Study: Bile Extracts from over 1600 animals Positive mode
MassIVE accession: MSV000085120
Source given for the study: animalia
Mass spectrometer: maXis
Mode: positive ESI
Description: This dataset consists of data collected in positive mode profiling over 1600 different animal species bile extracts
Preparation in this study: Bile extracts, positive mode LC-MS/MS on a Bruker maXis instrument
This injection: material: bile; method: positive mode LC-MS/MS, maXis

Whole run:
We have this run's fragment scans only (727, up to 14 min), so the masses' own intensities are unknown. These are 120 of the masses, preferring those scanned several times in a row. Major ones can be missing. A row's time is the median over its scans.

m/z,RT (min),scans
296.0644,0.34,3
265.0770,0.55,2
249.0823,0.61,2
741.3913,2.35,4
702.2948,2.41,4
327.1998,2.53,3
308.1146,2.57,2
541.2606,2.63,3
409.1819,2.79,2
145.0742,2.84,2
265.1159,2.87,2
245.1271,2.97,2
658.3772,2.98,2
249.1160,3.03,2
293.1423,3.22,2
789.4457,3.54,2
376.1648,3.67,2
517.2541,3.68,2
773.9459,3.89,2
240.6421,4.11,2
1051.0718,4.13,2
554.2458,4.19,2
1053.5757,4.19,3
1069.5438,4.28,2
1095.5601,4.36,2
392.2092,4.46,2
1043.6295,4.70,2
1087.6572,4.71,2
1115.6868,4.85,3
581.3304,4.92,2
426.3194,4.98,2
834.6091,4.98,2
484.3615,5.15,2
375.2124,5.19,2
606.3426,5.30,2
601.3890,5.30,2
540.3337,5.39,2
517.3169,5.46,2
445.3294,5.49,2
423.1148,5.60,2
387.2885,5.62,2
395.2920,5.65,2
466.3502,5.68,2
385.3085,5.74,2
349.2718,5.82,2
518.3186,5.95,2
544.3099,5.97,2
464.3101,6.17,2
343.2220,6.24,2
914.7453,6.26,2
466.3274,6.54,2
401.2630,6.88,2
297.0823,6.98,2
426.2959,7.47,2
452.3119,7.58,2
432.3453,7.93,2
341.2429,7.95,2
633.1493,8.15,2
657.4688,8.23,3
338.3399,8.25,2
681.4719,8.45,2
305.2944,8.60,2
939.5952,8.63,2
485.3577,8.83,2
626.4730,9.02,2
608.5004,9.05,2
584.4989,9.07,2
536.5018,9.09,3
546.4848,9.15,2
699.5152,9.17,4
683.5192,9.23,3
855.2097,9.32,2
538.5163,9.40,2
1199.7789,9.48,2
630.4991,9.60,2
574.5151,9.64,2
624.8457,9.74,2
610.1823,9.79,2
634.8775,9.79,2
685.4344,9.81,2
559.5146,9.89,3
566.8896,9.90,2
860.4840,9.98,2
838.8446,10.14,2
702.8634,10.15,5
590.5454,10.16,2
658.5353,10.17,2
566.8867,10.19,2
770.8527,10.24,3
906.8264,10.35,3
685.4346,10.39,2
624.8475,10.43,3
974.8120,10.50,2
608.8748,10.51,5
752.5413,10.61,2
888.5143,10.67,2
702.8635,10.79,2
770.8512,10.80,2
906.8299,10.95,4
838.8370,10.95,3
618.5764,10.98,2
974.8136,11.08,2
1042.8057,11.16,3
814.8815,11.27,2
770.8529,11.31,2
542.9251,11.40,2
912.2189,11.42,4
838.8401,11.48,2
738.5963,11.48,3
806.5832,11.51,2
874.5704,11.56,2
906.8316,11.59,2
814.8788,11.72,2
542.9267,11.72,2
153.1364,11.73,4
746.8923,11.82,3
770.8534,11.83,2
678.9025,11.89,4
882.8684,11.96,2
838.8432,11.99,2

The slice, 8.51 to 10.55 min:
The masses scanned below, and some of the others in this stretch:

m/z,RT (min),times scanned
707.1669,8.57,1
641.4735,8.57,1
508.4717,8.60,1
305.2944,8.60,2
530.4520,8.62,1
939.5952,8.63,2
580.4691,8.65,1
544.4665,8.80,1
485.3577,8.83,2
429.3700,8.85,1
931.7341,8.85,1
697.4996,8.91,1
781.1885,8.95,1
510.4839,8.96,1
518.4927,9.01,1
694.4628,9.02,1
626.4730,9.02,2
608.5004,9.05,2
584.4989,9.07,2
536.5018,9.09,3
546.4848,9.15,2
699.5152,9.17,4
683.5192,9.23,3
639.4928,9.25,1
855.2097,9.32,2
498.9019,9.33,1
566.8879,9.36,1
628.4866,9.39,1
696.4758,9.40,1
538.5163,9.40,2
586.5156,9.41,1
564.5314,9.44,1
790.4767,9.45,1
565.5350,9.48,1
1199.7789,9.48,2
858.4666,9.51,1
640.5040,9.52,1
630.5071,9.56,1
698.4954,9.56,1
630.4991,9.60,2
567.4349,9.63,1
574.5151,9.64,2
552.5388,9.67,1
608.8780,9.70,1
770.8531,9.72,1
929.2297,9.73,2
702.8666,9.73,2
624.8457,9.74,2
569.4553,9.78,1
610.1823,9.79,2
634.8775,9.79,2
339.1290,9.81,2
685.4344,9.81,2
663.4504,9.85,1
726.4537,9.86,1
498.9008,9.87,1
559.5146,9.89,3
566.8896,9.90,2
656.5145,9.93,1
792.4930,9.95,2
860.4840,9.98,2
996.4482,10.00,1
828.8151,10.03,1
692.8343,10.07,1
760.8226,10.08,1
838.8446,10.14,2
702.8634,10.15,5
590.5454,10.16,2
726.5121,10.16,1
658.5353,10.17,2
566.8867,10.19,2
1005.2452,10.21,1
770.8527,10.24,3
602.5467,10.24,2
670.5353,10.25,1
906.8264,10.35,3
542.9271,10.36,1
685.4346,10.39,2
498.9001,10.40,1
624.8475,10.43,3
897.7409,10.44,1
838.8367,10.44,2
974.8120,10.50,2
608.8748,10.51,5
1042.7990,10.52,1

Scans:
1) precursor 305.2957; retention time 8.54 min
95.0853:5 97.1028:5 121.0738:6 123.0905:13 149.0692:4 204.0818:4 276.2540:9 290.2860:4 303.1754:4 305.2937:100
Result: Tentative composition C20H37N2+. A better scan would help confirm this. (p = 0.85).
Ranked candidates for C20H36N2 [M+H]+: 0.31 4-N-tetradecylbenzene-1,4-diamine, CCCCCCCCCCCCCCNc1ccc(N)cc1 | 0.69 none of these
Assigned peaks: 95.0853 C7H11+ | 121.0738 C7H9N2+ | 123.0905 C7H11N2+ | 305.2937 C20H37N2+ precursor

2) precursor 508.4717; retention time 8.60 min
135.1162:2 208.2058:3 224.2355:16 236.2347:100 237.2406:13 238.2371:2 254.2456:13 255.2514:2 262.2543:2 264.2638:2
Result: Tentatively the lipid Cer 32:2;O2 (C32H61NO3, [M+H]+). (p = 0.62).
Assigned peaks: 224.2355 C15H30N+ | 236.2347 C16H30N+ | 254.2456 C16H32NO+

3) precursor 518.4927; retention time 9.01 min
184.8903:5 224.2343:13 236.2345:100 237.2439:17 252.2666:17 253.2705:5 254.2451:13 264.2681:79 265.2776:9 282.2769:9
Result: Cer 34:2;O2, C34H65NO3, [M+H-H2O]+; ceramide by its class-specific fragments. Only the total of carbons and double bonds is known.
Assigned peaks: 224.2343 C15H30N+ | 236.2345 C16H30N+ | 252.2666 C17H34N+ | 254.2451 C16H32NO+ | 264.2681 C18H34N+ | 282.2769 C18H36NO+

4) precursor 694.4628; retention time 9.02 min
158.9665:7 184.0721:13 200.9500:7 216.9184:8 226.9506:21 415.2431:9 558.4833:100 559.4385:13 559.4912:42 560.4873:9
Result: Tentatively the lipid PS 29:0 (C35H68NO10P, [M+H]+). (p = 0.56).
Assigned peaks: 158.9665 CH4O7P+ | 184.0721 C5H15NO4P+ | 415.2431 C18H40O8P+ | 559.4912 C33H67O6+ | 560.4873 C32H66NO6+

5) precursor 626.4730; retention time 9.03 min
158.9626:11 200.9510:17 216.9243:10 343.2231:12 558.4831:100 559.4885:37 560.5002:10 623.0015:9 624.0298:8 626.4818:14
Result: Tentative composition C37H65NNaO5+. This ion alone may not settle the call. (p = 0.50)

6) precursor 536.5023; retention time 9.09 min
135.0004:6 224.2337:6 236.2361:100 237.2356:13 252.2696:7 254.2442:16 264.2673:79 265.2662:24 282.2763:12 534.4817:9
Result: [M+H]+ of Cer 34:2;O2, C34H65NO3 (rule-based lipid annotation).
Assigned peaks: 224.2337 C15H30N+ | 236.2361 C16H30N+ | 254.2442 C16H32NO+ | 264.2673 C18H34N+ | 282.2763 C18H36NO+

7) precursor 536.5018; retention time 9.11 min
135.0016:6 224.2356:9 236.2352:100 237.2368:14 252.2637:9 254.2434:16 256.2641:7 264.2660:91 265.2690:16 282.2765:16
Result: Level 3: Cer 34:2;O2 | C34H65NO3 | [M+H]+. Only the total of carbons and double bonds is known.
Assigned peaks: 224.2356 C15H30N+ | 236.2352 C16H30N+ | 254.2434 C16H32NO+ | 264.2660 C18H34N+ | 282.2765 C18H36NO+

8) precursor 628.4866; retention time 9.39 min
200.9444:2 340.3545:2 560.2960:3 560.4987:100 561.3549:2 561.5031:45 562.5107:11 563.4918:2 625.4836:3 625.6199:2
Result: Tentative composition C37H67NNaO5+. This ion alone may not settle the call. (p = 0.62)

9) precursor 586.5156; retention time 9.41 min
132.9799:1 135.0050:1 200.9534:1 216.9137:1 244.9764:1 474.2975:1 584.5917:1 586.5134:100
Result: Tentative composition C38H68NO3+. A better scan would help confirm this.

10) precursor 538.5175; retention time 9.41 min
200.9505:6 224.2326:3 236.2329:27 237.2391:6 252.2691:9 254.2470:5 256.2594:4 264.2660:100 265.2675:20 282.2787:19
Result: Lipid: Cer 18:1;O2/16:0 (C34H67NO3, [M+H]+).
Assigned peaks: 254.2470 C16H32NO+ | 264.2660 C18H34N+ | 282.2787 C18H36NO+

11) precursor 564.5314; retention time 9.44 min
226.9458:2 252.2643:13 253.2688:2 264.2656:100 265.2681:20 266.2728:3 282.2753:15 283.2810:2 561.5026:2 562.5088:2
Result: Fragments are those of a ceramide. Mass fits Cer 18:1;O2/18:1, C36H69NO3, as [M+H]+.
Assigned peaks: 252.2643 C17H34N+ | 264.2656 C18H34N+ | 282.2753 C18H36NO+

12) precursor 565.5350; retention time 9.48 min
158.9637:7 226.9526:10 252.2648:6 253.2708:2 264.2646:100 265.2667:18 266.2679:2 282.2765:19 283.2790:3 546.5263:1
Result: Tentatively the lipid Cer 36:2;O2 (C36H69NO3, [M+H]+). The selected precursor is its M+1 isotope peak. (p = 0.90)

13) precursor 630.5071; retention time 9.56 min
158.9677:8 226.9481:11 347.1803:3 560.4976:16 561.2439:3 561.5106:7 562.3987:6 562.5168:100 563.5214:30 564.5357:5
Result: Reads as inorganic or metal-containing ion. (p = 0.80)

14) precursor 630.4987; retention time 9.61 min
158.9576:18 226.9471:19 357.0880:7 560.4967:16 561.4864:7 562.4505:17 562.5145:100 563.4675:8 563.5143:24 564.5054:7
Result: Reads as inorganic or metal-containing ion. (p = 0.80)

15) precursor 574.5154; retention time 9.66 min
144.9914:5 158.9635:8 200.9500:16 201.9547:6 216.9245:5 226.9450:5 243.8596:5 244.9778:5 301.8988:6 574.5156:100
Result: Composition C35H69NNaO3+; not identified further. This ion alone may not settle the call.

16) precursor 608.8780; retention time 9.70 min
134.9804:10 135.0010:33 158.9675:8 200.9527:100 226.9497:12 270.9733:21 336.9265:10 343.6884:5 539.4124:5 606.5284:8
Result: Reads as inorganic or metal-containing ion. (p = 0.80)

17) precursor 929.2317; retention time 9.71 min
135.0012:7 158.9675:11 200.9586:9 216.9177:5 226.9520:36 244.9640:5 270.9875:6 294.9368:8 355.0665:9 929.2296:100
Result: Reads as siloxane background ion. A better scan would help confirm this. (p = 0.90)

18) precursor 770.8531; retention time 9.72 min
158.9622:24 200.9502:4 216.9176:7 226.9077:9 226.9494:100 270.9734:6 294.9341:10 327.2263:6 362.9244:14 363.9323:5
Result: Reads as salt cluster ion. A better scan would help confirm this. (p = 0.83)

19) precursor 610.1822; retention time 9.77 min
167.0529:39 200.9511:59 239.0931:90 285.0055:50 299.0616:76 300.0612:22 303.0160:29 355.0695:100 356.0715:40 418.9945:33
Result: Reads as siloxane background ion. (p = 0.95)

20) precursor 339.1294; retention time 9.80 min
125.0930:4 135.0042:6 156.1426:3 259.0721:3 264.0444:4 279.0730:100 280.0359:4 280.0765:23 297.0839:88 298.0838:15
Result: Tentative composition C17H18F3N2O2+. (p = 0.65).
Ranked candidates for C17H17F3N2O2 [M+H]+: 0.24 Cc1c(Nc2ncccc2C(=O)OC(C)C)cccc1C(F)(F)F | 0.76 none of these
Assigned peaks: 279.0730 C14H10F3N2O+ (loss of C3H8O) | 297.0839 C14H12F3N2O2+ (loss of C3H6)

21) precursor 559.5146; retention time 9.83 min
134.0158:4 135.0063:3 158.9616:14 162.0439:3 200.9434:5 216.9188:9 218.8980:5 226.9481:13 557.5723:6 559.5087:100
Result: Reads as inorganic or metal-containing ion. A better scan would help confirm this. (p = 0.78)

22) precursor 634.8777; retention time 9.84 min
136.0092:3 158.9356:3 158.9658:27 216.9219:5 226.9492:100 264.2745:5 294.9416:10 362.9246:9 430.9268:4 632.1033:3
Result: Reads as salt cluster ion. (p = 0.80)

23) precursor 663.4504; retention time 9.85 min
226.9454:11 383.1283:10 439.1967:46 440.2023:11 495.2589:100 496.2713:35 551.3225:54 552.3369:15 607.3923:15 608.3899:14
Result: Likely Tris(2,4-di-tert-butylphenyl)phosphate, CC(C)(C)c1ccc(OP(=O)(Oc2ccc(C(C)(C)C)cc2C(C)(C)C)Oc2ccc(C(C)(C)C)cc2C(C)(C)C)c(C(C)(C)C)c1 (C42H63O4P, [M+H]+). (p = 0.80). Likely class: Organic phosphoric acids and derivatives.
Ranked candidates for C42H63O4P [M+H]+: 0.80 Tris(2,4-di-tert-butylphenyl)phosphate, CC(C)(C)c1ccc(OP(=O)(Oc2ccc(C(C)(C)C)cc2C(C)(C)C)Oc2ccc(C(C)(C)C)cc2C(C)(C)C)c(C(C)(C)C)c1 | 0.20 none of these
Assigned peaks: 439.1967 C26H32O4P+ | 495.2589 C30H40O4P+ | 551.3225 C34H48O4P+

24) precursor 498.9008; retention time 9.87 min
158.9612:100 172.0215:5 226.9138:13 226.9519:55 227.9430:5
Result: Reads as salt cluster ion. A better scan would help confirm this. (p = 0.75)

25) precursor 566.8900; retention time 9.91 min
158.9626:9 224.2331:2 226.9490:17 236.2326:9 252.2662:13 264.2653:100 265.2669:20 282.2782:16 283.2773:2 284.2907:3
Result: Reads as salt cluster ion. A better scan would help confirm this. (p = 0.73)

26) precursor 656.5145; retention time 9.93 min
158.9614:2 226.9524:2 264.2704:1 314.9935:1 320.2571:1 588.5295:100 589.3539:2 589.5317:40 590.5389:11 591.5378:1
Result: Reads as inorganic or metal-containing ion. (p = 0.80)

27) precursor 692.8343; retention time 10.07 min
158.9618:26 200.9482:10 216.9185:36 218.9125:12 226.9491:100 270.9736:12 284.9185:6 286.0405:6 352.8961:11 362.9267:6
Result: Reads as inorganic or metal-containing ion. (p = 0.80)

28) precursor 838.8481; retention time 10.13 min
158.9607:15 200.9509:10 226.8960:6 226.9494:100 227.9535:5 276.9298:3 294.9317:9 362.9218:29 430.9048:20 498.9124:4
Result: Reads as salt cluster ion (C12H8O20F6Na11+). (p = 0.89)

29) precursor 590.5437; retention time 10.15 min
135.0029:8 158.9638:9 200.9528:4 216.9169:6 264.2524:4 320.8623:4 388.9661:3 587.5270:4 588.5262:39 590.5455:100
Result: Reads as inorganic or metal-containing ion. A better scan would help confirm this. (p = 0.78)

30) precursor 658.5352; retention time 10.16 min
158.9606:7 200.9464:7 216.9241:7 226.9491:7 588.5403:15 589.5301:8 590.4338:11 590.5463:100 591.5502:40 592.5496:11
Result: Reads as inorganic or metal-containing ion. A better scan would help confirm this. (p = 0.78)

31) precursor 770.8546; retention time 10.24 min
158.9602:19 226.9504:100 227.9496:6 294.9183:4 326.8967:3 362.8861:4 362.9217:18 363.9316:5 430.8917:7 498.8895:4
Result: Reads as salt cluster ion. (p = 0.90)

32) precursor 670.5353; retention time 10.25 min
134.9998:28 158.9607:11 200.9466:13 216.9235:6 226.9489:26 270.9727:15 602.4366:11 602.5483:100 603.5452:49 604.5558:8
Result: Reads as inorganic or metal-containing ion. A better scan would help confirm this. (p = 0.78)

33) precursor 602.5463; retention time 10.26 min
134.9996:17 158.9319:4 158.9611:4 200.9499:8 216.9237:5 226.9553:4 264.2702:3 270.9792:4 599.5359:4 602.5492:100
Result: Composition C37H73NNaO3+; not identified further. This ion alone may not settle the call.

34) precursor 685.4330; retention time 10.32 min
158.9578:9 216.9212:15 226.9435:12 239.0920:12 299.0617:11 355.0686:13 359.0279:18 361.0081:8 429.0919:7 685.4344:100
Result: Reads as siloxane background ion. A better scan would help confirm this. (p = 0.93)

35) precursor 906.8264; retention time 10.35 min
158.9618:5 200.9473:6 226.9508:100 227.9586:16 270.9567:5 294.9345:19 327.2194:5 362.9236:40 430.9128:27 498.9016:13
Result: Reads as salt cluster ion. (p = 0.90)

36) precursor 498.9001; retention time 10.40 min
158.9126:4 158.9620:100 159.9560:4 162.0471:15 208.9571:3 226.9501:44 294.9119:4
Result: Reads as salt cluster ion. (p = 0.80)

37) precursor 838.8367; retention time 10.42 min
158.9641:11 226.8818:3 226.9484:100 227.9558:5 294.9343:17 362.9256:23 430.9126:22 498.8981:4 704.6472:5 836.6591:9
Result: Reads as salt cluster ion. (p = 0.89)

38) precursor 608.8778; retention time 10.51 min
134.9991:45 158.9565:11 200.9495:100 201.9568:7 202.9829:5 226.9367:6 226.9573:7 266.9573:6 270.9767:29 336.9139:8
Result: Reads as inorganic or metal-containing ion. (p = 0.80)

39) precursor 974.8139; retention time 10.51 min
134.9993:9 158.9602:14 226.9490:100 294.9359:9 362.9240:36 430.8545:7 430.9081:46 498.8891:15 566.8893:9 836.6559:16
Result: Reads as salt cluster ion. (p = 0.65)

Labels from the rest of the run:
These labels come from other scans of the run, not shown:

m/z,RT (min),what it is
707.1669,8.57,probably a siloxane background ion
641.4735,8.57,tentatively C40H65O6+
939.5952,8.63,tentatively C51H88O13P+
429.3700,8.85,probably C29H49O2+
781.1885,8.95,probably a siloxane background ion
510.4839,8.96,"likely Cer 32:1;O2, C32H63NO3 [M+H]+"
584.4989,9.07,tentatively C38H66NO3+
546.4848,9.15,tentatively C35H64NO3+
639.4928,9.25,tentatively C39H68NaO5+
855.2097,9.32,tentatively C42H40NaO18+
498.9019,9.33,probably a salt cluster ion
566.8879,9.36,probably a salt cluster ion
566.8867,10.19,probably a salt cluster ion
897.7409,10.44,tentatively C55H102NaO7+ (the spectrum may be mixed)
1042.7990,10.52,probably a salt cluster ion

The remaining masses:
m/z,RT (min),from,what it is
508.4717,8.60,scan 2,"tentatively Cer 32:2;O2, C32H61NO3 [M+H]+"
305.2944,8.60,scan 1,tentatively C20H37N2+
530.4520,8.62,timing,probably [M+Na]+ of the molecule that gives 508.4717 (tentatively Cer 32:2;O2)
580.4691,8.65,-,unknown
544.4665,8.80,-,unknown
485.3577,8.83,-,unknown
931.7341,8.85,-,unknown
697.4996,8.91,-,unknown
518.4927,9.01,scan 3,"Cer 34:2;O2, C34H65NO3 [M+H-H2O]+"
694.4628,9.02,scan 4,"tentatively PS 29:0, C35H68NO10P [M+H]+"
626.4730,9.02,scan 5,tentatively C37H65NNaO5+
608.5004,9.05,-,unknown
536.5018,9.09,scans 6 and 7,"Cer 34:2;O2, C34H65NO3 [M+H]+"
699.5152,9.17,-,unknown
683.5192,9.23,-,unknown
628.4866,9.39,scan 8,tentatively C37H67NNaO5+
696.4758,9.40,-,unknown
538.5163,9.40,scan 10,"Cer 18:1;O2/16:0, C34H67NO3 [M+H]+"
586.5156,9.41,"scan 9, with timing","tentatively C38H68NO3+, though it may just be [M+Na]+ of the molecule that gives 564.5314 (Cer 18:1;O2/18:1)"
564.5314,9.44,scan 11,"Cer 18:1;O2/18:1, C36H69NO3 [M+H]+"
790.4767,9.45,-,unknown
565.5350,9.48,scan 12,perhaps an isotope peak of C36H70NO3+
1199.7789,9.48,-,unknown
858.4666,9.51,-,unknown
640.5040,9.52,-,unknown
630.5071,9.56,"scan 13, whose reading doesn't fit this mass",unknown
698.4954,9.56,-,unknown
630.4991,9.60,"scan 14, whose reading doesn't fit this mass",unknown
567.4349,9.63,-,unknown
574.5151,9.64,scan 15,probably C35H69NNaO3+
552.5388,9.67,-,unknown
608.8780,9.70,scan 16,probably an inorganic or metal-containing ion
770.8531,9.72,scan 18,probably a salt cluster ion
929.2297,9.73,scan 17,probably a siloxane background ion
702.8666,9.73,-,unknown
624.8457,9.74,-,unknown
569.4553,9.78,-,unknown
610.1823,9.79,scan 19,probably a siloxane background ion
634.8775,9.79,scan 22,probably a salt cluster ion
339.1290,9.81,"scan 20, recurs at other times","tentatively C17H18F3N2O2+ (perhaps background, or a peak's tail)"
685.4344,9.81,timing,"probably [M+Na]+ of the molecule that gives 663.4504 (likely Tris(2,4-di-tert-butylphenyl)phosphate), usually a lab contaminant"
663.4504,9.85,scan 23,"likely Tris(2,4-di-tert-butylphenyl)phosphate, C42H63O4P [M+H]+, usually a lab contaminant"
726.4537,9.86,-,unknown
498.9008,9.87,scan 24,probably a salt cluster ion
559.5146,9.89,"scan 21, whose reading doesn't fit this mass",unknown
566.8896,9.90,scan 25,probably a salt cluster ion
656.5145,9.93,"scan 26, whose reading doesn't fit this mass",unknown
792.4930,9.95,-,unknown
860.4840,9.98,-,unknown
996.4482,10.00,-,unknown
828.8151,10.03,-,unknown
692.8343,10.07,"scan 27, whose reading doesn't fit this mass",unknown
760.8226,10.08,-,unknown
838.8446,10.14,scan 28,probably a salt cluster ion
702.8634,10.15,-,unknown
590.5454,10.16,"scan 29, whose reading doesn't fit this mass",unknown
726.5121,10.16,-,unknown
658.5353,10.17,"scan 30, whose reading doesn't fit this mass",unknown
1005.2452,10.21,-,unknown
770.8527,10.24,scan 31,probably a salt cluster ion
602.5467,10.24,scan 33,probably C37H73NNaO3+
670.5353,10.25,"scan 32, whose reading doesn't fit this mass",unknown
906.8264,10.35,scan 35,probably a salt cluster ion
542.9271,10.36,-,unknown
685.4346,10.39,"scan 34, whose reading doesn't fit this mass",unknown
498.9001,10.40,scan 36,probably a salt cluster ion
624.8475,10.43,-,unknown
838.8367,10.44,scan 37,probably a salt cluster ion
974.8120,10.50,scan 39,probably a salt cluster ion
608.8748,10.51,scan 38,probably an inorganic or metal-containing ion

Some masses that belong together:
- At 8.60 min, 2 masses probably come from one molecule, tentatively Cer 32:2;O2 (C32H61NO3): 508.4717 [M+H]+ and 530.4520 [M+Na]+.
- At 9.85 min, 2 masses probably come from one molecule, likely Tris(2,4-di-tert-butylphenyl)phosphate (C42H63O4P), usually a lab contaminant: 663.4504 [M+H]+ and 685.4344 [M+Na]+.